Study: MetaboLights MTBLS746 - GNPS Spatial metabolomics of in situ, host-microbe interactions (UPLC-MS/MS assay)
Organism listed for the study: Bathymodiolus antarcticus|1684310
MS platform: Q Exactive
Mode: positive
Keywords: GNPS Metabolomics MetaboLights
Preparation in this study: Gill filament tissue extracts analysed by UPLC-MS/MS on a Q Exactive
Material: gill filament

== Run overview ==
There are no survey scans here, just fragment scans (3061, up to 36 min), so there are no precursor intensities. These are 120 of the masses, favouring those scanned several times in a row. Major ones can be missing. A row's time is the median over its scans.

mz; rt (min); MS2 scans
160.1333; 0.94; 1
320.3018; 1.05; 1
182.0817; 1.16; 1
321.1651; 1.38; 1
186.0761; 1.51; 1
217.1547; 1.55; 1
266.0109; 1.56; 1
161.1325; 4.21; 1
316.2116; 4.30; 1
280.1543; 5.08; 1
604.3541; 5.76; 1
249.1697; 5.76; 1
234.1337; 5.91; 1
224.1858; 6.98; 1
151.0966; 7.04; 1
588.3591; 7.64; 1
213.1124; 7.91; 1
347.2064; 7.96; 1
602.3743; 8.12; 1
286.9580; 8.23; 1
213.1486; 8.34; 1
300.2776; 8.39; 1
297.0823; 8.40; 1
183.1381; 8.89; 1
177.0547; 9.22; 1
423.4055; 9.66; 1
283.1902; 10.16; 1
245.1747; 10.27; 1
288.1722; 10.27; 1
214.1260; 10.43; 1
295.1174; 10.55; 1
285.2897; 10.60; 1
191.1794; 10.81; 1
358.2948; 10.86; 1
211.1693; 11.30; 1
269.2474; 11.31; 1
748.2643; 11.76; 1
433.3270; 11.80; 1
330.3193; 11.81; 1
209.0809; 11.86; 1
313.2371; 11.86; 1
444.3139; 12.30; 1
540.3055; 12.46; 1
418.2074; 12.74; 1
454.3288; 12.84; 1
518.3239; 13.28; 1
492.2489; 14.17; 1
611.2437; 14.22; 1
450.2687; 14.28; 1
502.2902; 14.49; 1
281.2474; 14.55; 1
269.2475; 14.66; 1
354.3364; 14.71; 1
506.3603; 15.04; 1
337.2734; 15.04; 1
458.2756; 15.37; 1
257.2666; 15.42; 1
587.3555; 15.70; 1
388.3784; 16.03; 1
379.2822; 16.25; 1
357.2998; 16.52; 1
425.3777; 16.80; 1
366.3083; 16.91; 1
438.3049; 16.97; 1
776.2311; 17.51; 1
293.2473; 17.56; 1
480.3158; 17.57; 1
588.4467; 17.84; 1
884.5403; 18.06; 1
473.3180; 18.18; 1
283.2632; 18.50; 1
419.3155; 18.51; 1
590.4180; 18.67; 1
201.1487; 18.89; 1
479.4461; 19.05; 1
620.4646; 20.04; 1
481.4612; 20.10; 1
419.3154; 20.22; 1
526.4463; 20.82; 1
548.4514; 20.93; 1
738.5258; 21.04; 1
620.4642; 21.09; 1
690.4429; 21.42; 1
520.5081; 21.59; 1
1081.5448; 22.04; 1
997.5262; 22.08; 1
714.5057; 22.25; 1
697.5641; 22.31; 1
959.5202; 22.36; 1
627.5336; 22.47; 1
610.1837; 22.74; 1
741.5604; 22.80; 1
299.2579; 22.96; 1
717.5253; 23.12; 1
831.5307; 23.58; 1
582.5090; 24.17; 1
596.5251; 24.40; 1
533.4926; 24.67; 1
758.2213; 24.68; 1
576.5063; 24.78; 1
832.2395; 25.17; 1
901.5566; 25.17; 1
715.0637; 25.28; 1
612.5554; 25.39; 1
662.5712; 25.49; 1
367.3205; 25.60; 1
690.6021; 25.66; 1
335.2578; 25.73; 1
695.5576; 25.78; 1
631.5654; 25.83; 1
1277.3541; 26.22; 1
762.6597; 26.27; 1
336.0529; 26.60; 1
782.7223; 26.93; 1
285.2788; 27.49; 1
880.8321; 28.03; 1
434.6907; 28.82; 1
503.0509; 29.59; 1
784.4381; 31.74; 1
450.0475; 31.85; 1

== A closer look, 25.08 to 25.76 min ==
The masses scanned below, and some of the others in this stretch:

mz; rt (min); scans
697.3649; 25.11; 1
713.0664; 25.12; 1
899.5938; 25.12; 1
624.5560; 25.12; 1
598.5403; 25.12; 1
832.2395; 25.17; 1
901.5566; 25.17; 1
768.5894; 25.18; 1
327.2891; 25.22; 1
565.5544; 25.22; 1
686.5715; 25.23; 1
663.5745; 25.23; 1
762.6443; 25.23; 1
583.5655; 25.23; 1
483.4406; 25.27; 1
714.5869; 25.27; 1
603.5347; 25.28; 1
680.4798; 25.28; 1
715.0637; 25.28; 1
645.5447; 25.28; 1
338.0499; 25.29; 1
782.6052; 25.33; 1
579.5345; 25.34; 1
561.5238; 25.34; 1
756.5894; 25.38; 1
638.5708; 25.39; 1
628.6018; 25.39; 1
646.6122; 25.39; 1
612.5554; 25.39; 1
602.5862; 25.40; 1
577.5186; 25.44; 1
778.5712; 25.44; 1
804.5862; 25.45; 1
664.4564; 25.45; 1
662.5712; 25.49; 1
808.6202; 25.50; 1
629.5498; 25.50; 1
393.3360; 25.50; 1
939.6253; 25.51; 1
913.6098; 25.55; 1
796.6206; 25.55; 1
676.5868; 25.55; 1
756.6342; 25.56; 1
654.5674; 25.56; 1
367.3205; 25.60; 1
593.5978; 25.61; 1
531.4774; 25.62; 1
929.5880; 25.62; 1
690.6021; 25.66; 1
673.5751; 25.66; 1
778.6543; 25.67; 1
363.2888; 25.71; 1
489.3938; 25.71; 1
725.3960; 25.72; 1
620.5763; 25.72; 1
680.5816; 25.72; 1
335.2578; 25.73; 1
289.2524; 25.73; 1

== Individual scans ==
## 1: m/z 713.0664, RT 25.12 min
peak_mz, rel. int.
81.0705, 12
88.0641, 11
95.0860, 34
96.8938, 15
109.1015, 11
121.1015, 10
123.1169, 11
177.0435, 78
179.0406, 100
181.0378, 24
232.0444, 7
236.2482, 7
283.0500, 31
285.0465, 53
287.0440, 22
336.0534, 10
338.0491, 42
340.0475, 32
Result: Fragments with one fitting formula: 123.1169 C9H15+, 121.1015 C9H13+, 109.1015 C8H13+, 95.0860 C7H11+, 81.0705 C6H9+.

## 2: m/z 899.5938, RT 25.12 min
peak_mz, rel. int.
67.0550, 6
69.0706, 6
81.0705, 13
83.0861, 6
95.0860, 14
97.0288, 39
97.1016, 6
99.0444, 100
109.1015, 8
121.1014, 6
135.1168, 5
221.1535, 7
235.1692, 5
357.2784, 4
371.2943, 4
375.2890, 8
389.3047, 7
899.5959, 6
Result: Fragments with one fitting formula: 135.1168 C10H15+, 121.1014 C9H13+, 109.1015 C8H13+, 99.0444 C5H7O2+, 97.1016 C7H13+, 97.0288 C5H5O2+, 95.0860 C7H11+, 83.0861 C6H11+, 81.0705 C6H9+, 69.0706 C5H9+, 67.0550 C5H7+.

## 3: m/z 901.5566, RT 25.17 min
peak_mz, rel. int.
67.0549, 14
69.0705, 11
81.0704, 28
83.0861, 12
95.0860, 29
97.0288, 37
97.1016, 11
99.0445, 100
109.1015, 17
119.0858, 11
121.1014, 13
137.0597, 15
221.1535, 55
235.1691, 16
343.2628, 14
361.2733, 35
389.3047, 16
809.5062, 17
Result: Fragments with one fitting formula: 121.1014 C9H13+, 119.0858 C9H11+, 109.1015 C8H13+, 99.0445 C5H7O2+, 97.1016 C7H13+, 97.0288 C5H5O2+, 95.0860 C7H11+, 83.0861 C6H11+, 81.0704 C6H9+, 69.0705 C5H9+, 67.0549 C5H7+.

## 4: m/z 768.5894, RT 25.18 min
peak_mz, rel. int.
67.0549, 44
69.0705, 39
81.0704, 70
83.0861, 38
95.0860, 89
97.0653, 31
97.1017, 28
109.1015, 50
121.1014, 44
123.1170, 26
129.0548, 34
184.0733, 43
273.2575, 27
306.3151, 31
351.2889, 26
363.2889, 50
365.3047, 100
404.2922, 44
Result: Best ion formula, uncertain: C44H83NO7P+. Estimated probability 0.51.
Peak assignments:
404.2922 C21H43NO4P+
273.2575 C20H33+
184.0733 C5H15NO4P+
129.0548 C6H9O3+
123.1170 C9H15+
121.1014 C9H13+
109.1015 C8H13+
97.1017 C7H13+
97.0653 C6H9O+
95.0860 C7H11+
83.0861 C6H11+
81.0704 C6H9+
69.0705 C5H9+
67.0549 C5H7+

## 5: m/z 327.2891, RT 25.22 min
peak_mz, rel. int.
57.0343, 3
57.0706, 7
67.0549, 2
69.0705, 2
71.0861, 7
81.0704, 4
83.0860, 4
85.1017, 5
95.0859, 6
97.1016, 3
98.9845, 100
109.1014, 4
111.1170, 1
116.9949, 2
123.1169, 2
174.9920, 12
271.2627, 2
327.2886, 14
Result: Likely formula C20H38O3 ([M+H]+, ion C20H39O3+). Some main peaks are unassigned, so the spectrum may be mixed.

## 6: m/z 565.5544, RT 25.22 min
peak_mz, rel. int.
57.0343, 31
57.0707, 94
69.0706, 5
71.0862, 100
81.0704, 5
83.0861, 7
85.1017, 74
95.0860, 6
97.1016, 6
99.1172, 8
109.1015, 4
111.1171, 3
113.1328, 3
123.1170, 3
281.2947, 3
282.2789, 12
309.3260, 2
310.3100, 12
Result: Best ion formula, uncertain: C37H73O3+. Another ion of the same compound would help confirm this. Estimated probability 0.87.
Peak assignments:
109.1015 C8H13+
99.1172 C7H15+
97.1016 C7H13+
95.0860 C7H11+
85.1017 C6H13+
83.0861 C6H11+
81.0704 C6H9+
71.0862 C5H11+
69.0706 C5H9+
57.0707 C4H9+
57.0343 C3H5O+

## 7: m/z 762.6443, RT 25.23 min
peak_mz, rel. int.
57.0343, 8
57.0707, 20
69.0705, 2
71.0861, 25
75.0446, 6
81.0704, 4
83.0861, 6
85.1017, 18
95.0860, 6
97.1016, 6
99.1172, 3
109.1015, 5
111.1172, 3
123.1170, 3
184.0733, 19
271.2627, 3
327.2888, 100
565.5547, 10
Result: Fragments with one fitting formula: 109.1015 C8H13+, 97.1016 C7H13+, 95.0860 C7H11+, 85.1017 C6H13+, 83.0861 C6H11+, 75.0446 C3H7O2+, 71.0861 C5H11+, 57.0707 C4H9+, 57.0343 C3H5O+.

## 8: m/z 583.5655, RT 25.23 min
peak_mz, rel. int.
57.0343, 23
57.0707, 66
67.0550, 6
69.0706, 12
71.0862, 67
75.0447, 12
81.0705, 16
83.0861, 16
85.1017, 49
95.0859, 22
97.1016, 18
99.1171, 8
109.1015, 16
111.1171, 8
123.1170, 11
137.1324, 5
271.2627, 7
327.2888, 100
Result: Composition C37H75O4+; not identified further. Estimated probability 1.00. Likely class: Glycerolipids.
Peak assignments:
137.1324 C10H17+
123.1170 C9H15+
111.1171 C8H15+
109.1015 C8H13+
99.1171 C7H15+
97.1016 C7H13+
95.0859 C7H11+
85.1017 C6H13+
83.0861 C6H11+
81.0705 C6H9+
75.0447 C3H7O2+
71.0862 C5H11+
69.0706 C5H9+
67.0550 C5H7+
57.0707 C4H9+
57.0343 C3H5O+

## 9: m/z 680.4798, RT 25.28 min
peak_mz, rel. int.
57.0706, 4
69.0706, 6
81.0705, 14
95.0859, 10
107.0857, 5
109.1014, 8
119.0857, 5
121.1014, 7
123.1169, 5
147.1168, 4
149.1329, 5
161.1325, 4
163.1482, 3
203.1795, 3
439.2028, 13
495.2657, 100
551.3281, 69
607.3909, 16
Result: Best ion formula, uncertain: C42H67NO4P+. Another ion of the same compound would help confirm this. Estimated probability 0.64.
Peak assignments:
607.3909 C38H56O4P+
551.3281 C34H48O4P+
495.2657 C30H40O4P+
161.1325 C12H17+
149.1329 C11H17+
147.1168 C11H15+
123.1169 C9H15+
121.1014 C9H13+
119.0857 C9H11+
109.1014 C8H13+
107.0857 C8H11+
95.0859 C7H11+
81.0705 C6H9+
69.0706 C5H9+

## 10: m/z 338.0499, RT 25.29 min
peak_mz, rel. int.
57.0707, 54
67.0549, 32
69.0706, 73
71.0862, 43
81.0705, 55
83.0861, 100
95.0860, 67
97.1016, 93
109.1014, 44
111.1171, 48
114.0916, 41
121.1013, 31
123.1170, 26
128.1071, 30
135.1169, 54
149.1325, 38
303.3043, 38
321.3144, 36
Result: Fragments with one fitting formula: 135.1169 C10H15+, 128.1071 C7H14NO+, 123.1170 C9H15+, 121.1013 C9H13+, 114.0916 C6H12NO+, 111.1171 C8H15+, 109.1014 C8H13+, 97.1016 C7H13+, 95.0860 C7H11+, 83.0861 C6H11+, 81.0705 C6H9+, 71.0862 C5H11+, 69.0706 C5H9+, 67.0549 C5H7+.

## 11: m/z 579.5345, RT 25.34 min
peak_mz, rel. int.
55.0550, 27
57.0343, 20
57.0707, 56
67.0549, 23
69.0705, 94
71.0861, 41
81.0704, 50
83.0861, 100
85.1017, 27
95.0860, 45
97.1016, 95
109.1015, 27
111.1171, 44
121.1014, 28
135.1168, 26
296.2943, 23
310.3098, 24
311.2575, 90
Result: Best ion formula, uncertain: C37H71O4+. Estimated probability 0.55.
Peak assignments:
135.1168 C10H15+
121.1014 C9H13+
111.1171 C8H15+
109.1015 C8H13+
97.1016 C7H13+
95.0860 C7H11+
85.1017 C6H13+
83.0861 C6H11+
81.0704 C6H9+
71.0861 C5H11+
69.0705 C5H9+
67.0549 C5H7+
57.0707 C4H9+
57.0343 C3H5O+
55.0550 C4H7+

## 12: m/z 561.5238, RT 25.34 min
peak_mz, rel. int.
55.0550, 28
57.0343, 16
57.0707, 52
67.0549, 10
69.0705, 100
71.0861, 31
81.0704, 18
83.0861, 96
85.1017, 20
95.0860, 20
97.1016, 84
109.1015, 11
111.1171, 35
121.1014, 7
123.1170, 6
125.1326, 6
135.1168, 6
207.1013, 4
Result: Formula candidates: C37H69O3+, score 0.88. Assuming C37H69O3+: assigned ions: 135.1168 C10H15+, 125.1326 C9H17+, 123.1170 C9H15+, 121.1014 C9H13+, 111.1171 C8H15+, 109.1015 C8H13+, 97.1016 C7H13+, 95.0860 C7H11+, 85.1017 C6H13+, 83.0861 C6H11+, 81.0704 C6H9+, 71.0861 C5H11+, 69.0705 C5H9+, 67.0549 C5H7+, 57.0707 C4H9+, 57.0343 C3H5O+, 55.0550 C4H7+.

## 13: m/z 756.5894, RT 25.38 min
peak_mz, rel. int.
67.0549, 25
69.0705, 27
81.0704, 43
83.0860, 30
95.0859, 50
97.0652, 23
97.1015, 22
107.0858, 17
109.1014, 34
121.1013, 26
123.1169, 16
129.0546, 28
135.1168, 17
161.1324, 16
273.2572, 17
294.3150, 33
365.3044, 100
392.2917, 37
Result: Composition C43H83NO7P+; not identified further. Estimated probability 1.00.
Peak assignments:
161.1324 C12H17+
135.1168 C10H15+
129.0546 C6H9O3+
123.1169 C9H15+
121.1013 C9H13+
109.1014 C8H13+
107.0858 C8H11+
97.1015 C7H13+
97.0652 C6H9O+
95.0859 C7H11+
83.0860 C6H11+
81.0704 C6H9+
69.0705 C5H9+
67.0549 C5H7+

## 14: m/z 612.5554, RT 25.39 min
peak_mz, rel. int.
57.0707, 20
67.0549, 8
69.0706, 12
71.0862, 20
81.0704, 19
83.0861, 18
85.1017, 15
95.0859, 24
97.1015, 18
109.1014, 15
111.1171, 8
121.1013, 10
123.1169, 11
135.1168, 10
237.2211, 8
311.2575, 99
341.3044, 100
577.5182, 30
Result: The fragments point to diacylglycerol: DG 16:1_18:0, C37H70O5, [M+NH4]+. Chain lengths come from the fragments; sn-positions and double-bond positions are open.
Peak assignments:
237.2211 C16H29O+
135.1168 C10H15+
123.1169 C9H15+
121.1013 C9H13+
111.1171 C8H15+
109.1014 C8H13+
97.1015 C7H13+
95.0859 C7H11+
85.1017 C6H13+
83.0861 C6H11+
81.0704 C6H9+
71.0862 C5H11+
69.0706 C5H9+
67.0549 C5H7+
57.0707 C4H9+

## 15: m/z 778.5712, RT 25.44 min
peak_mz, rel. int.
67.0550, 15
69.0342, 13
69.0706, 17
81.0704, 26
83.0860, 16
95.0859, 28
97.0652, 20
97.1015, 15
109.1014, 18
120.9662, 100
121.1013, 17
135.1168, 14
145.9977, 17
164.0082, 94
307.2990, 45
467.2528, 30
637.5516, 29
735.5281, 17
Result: Composition C43H82NNaO7P+; not identified further. Estimated probability 0.96. Likely class: Glycerophospholipids. Another ion of the same compound would help confirm this.
Peak assignments:
307.2990 C19H40NaO+
164.0082 C2H8NNaO4P+
145.9977 C2H6NNaO3P+
135.1168 C10H15+
121.1013 C9H13+
109.1014 C8H13+
97.1015 C7H13+
97.0652 C6H9O+
95.0859 C7H11+
83.0860 C6H11+
81.0704 C6H9+
69.0706 C5H9+
69.0342 C4H5O+
67.0550 C5H7+

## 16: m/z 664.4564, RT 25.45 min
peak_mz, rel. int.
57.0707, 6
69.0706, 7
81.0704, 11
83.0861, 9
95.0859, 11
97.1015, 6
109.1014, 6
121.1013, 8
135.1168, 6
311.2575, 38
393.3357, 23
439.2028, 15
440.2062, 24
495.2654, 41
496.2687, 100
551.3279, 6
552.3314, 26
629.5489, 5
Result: Composition C42H64O4P+; not identified further. The selected precursor is its M+1 isotope peak.

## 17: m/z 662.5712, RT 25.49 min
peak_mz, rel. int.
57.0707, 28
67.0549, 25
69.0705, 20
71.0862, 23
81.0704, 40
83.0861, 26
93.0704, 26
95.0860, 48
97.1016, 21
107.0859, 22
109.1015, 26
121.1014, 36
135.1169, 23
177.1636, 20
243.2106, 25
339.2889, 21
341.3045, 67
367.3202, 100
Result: Composition C41H76NO5+; not identified further. Estimated probability 1.00. Likely class: Glycerolipids.
Peak assignments:
243.2106 C18H27+
177.1636 C13H21+
135.1169 C10H15+
121.1014 C9H13+
109.1015 C8H13+
107.0859 C8H11+
97.1016 C7H13+
95.0860 C7H11+
93.0704 C7H9+
83.0861 C6H11+
81.0704 C6H9+
71.0862 C5H11+
69.0705 C5H9+
67.0549 C5H7+
57.0707 C4H9+

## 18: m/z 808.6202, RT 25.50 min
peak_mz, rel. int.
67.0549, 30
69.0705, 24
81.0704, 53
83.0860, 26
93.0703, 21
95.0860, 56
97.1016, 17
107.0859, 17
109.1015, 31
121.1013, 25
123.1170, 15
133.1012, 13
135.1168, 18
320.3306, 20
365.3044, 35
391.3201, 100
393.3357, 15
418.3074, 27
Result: Fragments with one fitting formula: 135.1168 C10H15+, 133.1012 C10H13+, 123.1170 C9H15+, 121.1013 C9H13+, 109.1015 C8H13+, 107.0859 C8H11+, 97.1016 C7H13+, 95.0860 C7H11+, 93.0703 C7H9+, 83.0860 C6H11+, 81.0704 C6H9+, 69.0705 C5H9+, 67.0549 C5H7+.

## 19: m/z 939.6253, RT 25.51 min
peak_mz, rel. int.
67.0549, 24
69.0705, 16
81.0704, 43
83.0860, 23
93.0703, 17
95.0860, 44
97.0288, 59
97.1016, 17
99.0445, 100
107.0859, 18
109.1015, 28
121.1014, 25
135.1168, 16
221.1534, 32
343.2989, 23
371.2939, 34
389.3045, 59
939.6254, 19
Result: Fragments with one fitting formula: 135.1168 C10H15+, 121.1014 C9H13+, 109.1015 C8H13+, 107.0859 C8H11+, 99.0445 C5H7O2+, 97.1016 C7H13+, 97.0288 C5H5O2+, 95.0860 C7H11+, 93.0703 C7H9+, 83.0860 C6H11+, 81.0704 C6H9+, 69.0705 C5H9+, 67.0549 C5H7+.

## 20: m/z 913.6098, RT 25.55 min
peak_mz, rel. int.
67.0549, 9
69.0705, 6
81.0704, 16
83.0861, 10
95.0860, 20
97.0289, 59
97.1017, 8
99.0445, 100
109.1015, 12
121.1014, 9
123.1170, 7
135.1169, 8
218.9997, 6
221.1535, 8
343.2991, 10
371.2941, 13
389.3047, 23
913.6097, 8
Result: Fragments with one fitting formula: 135.1169 C10H15+, 123.1170 C9H15+, 121.1014 C9H13+, 109.1015 C8H13+, 99.0445 C5H7O2+, 97.1017 C7H13+, 97.0289 C5H5O2+, 95.0860 C7H11+, 83.0861 C6H11+, 81.0704 C6H9+, 69.0705 C5H9+, 67.0549 C5H7+.

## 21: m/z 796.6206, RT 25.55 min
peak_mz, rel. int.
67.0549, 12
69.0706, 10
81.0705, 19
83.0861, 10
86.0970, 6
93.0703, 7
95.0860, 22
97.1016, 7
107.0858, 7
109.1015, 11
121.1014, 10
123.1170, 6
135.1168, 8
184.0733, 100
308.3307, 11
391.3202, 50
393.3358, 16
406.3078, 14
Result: ether phosphatidylcholine; PC O-38:4; C46H86NO7P; [M+H]+.
Peak assignments:
406.3078 C21H45NO4P+
184.0733 C5H15NO4P+
135.1168 C10H15+
123.1170 C9H15+
121.1014 C9H13+
109.1015 C8H13+
107.0858 C8H11+
97.1016 C7H13+
95.0860 C7H11+
93.0703 C7H9+
86.0970 C5H12N+
83.0861 C6H11+
81.0705 C6H9+
69.0706 C5H9+
67.0549 C5H7+

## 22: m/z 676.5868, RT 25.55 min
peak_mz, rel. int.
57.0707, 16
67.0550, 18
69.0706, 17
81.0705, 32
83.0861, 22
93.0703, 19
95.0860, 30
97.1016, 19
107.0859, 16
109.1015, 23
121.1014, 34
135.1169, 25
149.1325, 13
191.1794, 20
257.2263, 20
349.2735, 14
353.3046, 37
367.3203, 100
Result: Composition C42H78NO5+; not identified further. Estimated probability 0.97. Likely class: Glycerolipids.
Peak assignments:
349.2735 C22H37O3+
257.2263 C19H29+
191.1794 C14H23+
149.1325 C11H17+
135.1169 C10H15+
121.1014 C9H13+
109.1015 C8H13+
107.0859 C8H11+
97.1016 C7H13+
95.0860 C7H11+
93.0703 C7H9+
83.0861 C6H11+
81.0705 C6H9+
69.0706 C5H9+
67.0550 C5H7+
57.0707 C4H9+

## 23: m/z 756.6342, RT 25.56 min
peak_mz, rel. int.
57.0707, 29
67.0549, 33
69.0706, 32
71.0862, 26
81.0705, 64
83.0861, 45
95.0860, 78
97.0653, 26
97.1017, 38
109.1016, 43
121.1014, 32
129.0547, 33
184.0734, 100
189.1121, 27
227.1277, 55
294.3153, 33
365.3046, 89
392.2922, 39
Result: Fragments with one fitting formula: 129.0547 C6H9O3+, 121.1014 C9H13+, 109.1016 C8H13+, 97.1017 C7H13+, 97.0653 C6H9O+, 95.0860 C7H11+, 83.0861 C6H11+, 81.0705 C6H9+, 71.0862 C5H11+, 69.0706 C5H9+, 67.0549 C5H7+.

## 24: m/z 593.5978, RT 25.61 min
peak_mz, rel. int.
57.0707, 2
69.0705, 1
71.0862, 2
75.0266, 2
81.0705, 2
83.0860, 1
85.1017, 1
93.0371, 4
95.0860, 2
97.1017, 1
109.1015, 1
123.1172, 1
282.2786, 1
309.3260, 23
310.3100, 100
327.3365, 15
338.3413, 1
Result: Composition C38H77N2O2+; not identified further.

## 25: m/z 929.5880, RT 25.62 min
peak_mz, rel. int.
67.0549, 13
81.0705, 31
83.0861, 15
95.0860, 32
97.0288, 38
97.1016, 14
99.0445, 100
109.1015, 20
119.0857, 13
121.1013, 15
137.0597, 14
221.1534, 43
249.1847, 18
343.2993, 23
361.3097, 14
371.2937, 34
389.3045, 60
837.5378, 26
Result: Fragments with one fitting formula: 121.1013 C9H13+, 119.0857 C9H11+, 109.1015 C8H13+, 99.0445 C5H7O2+, 97.1016 C7H13+, 97.0288 C5H5O2+, 95.0860 C7H11+, 83.0861 C6H11+, 81.0705 C6H9+, 67.0549 C5H7+.

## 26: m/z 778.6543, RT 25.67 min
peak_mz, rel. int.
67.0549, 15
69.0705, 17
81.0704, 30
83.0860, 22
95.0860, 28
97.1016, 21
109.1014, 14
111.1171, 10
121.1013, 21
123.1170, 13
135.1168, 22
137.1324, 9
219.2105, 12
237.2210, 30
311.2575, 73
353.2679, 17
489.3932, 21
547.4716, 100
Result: Fragments with one fitting formula: 137.1324 C10H17+, 135.1168 C10H15+, 123.1170 C9H15+, 121.1013 C9H13+, 111.1171 C8H15+, 109.1014 C8H13+, 97.1016 C7H13+, 95.0860 C7H11+, 83.0860 C6H11+, 81.0704 C6H9+, 69.0705 C5H9+, 67.0549 C5H7+.

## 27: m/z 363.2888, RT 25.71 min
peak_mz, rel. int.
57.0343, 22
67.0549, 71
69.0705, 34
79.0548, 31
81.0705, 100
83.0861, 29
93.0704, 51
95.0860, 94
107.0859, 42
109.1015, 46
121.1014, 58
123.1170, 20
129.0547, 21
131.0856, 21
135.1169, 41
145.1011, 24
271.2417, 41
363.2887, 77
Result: Likely formula C23H40O4 ([M+H-H2O]+, ion C23H39O3+). Estimated probability 0.73.
Peak assignments:
363.2887 C23H39O3+ precursor
145.1011 C11H13+
135.1169 C10H15+
131.0856 C10H11+
129.0547 C6H9O3+
123.1170 C9H15+
121.1014 C9H13+
109.1015 C8H13+
107.0859 C8H11+
95.0860 C7H11+
93.0704 C7H9+
83.0861 C6H11+
81.0705 C6H9+
79.0548 C6H7+
69.0705 C5H9+
67.0549 C5H7+
57.0343 C3H5O+

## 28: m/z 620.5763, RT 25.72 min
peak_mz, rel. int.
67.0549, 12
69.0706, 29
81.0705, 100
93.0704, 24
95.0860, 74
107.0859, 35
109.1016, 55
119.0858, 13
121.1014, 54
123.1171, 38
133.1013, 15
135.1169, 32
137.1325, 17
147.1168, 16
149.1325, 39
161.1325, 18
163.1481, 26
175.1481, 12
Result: Best ion formula, uncertain: C43H74NO+. Estimated probability 0.76. Likely class: Prenol lipids.
Peak assignments:
175.1481 C13H19+
163.1481 C12H19+
161.1325 C12H17+
149.1325 C11H17+
147.1168 C11H15+
137.1325 C10H17+
135.1169 C10H15+
133.1013 C10H13+
123.1171 C9H15+
121.1014 C9H13+
119.0858 C9H11+
109.1016 C8H13+
107.0859 C8H11+
95.0860 C7H11+
93.0704 C7H9+
81.0705 C6H9+
69.0706 C5H9+
67.0549 C5H7+

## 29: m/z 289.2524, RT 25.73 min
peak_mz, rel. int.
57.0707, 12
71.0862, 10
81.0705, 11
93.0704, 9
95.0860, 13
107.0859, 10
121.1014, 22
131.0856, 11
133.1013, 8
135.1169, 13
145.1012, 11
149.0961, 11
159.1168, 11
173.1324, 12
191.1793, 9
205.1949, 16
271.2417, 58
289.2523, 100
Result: Composition C20H33O+; not identified further. Estimated probability 1.00. Likely class: Fatty Acyls.
Peak assignments:
289.2523 C20H33O+ precursor
205.1949 C15H25+
191.1793 C14H23+
173.1324 C13H17+
159.1168 C12H15+
149.0961 C10H13O+
145.1012 C11H13+
135.1169 C10H15+
133.1013 C10H13+
131.0856 C10H11+
121.1014 C9H13+
107.0859 C8H11+
95.0860 C7H11+
93.0704 C7H9+
81.0705 C6H9+
71.0862 C5H11+
57.0707 C4H9+

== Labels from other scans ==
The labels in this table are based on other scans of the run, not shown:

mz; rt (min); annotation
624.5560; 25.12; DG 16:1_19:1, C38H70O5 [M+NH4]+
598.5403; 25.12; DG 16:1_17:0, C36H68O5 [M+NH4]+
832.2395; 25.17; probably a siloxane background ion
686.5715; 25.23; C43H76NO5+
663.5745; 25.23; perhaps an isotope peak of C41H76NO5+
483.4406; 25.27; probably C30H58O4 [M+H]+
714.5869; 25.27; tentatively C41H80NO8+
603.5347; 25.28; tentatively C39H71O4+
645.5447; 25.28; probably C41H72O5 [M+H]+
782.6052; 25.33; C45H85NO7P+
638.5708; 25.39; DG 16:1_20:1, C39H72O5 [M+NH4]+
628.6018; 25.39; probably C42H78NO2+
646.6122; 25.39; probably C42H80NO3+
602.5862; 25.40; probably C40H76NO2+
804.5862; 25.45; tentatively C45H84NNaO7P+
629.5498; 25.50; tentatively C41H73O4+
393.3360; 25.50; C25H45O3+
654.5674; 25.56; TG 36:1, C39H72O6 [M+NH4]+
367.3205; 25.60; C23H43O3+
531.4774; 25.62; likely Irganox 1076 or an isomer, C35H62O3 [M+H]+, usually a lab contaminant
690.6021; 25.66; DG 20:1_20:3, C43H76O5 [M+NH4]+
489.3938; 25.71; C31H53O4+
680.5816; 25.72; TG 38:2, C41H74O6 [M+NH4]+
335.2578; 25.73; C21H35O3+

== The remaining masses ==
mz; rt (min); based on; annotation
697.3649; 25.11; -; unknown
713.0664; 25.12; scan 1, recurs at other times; unknown (perhaps background, or a peak's tail)
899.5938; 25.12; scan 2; unknown
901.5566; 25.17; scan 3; unknown
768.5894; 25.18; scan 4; tentatively C44H83NO7P+
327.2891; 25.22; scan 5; probably C20H38O3 [M+H]+ (the spectrum may be mixed)
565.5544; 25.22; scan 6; tentatively C37H73O3+
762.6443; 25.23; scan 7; unknown
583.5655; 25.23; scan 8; C37H75O4+
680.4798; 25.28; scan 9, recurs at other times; tentatively C42H67NO4P+ (perhaps background, or a peak's tail)
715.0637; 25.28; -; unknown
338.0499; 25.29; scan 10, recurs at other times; unknown (perhaps background, or a peak's tail)
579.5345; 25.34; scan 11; tentatively C37H71O4+
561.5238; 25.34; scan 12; unknown
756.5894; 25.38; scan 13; C43H83NO7P+
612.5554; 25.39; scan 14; DG 16:1_18:0, C37H70O5 [M+NH4]+
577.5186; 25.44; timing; probably [M+H-H2O]+ of the molecule that gives 612.5554 (DG 16:1_18:0)
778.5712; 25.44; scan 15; probably C43H82NNaO7P+
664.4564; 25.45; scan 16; perhaps an isotope peak of C42H64O4P+
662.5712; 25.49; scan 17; C41H76NO5+
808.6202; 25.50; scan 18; unknown
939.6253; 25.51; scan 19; unknown
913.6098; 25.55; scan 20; unknown
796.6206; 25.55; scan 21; PC O-38:4, C46H86NO7P [M+H]+
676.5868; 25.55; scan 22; C42H78NO5+
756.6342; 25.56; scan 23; unknown
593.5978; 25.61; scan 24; probably C38H77N2O2+
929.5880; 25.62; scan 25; unknown
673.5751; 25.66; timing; probably [M+H]+ of the molecule that gives 690.6021 (DG 20:1_20:3)
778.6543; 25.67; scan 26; unknown
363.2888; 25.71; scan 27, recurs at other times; probably C23H40O4 [M+H-H2O]+ (perhaps background, or a peak's tail)
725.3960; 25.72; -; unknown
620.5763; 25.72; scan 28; tentatively C43H74NO+
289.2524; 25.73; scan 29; C20H33O+

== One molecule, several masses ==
- At 25.39 min, 2 masses probably come from one molecule, DG 16:1_18:0 (C37H70O5): 612.5554 [M+NH4]+ and 577.5186 [M+H-H2O]+.
- At 25.66 min, 2 masses probably come from one molecule, DG 20:1_20:3 (C43H76O5): 690.6021 [M+NH4]+ and 673.5751 [M+H]+.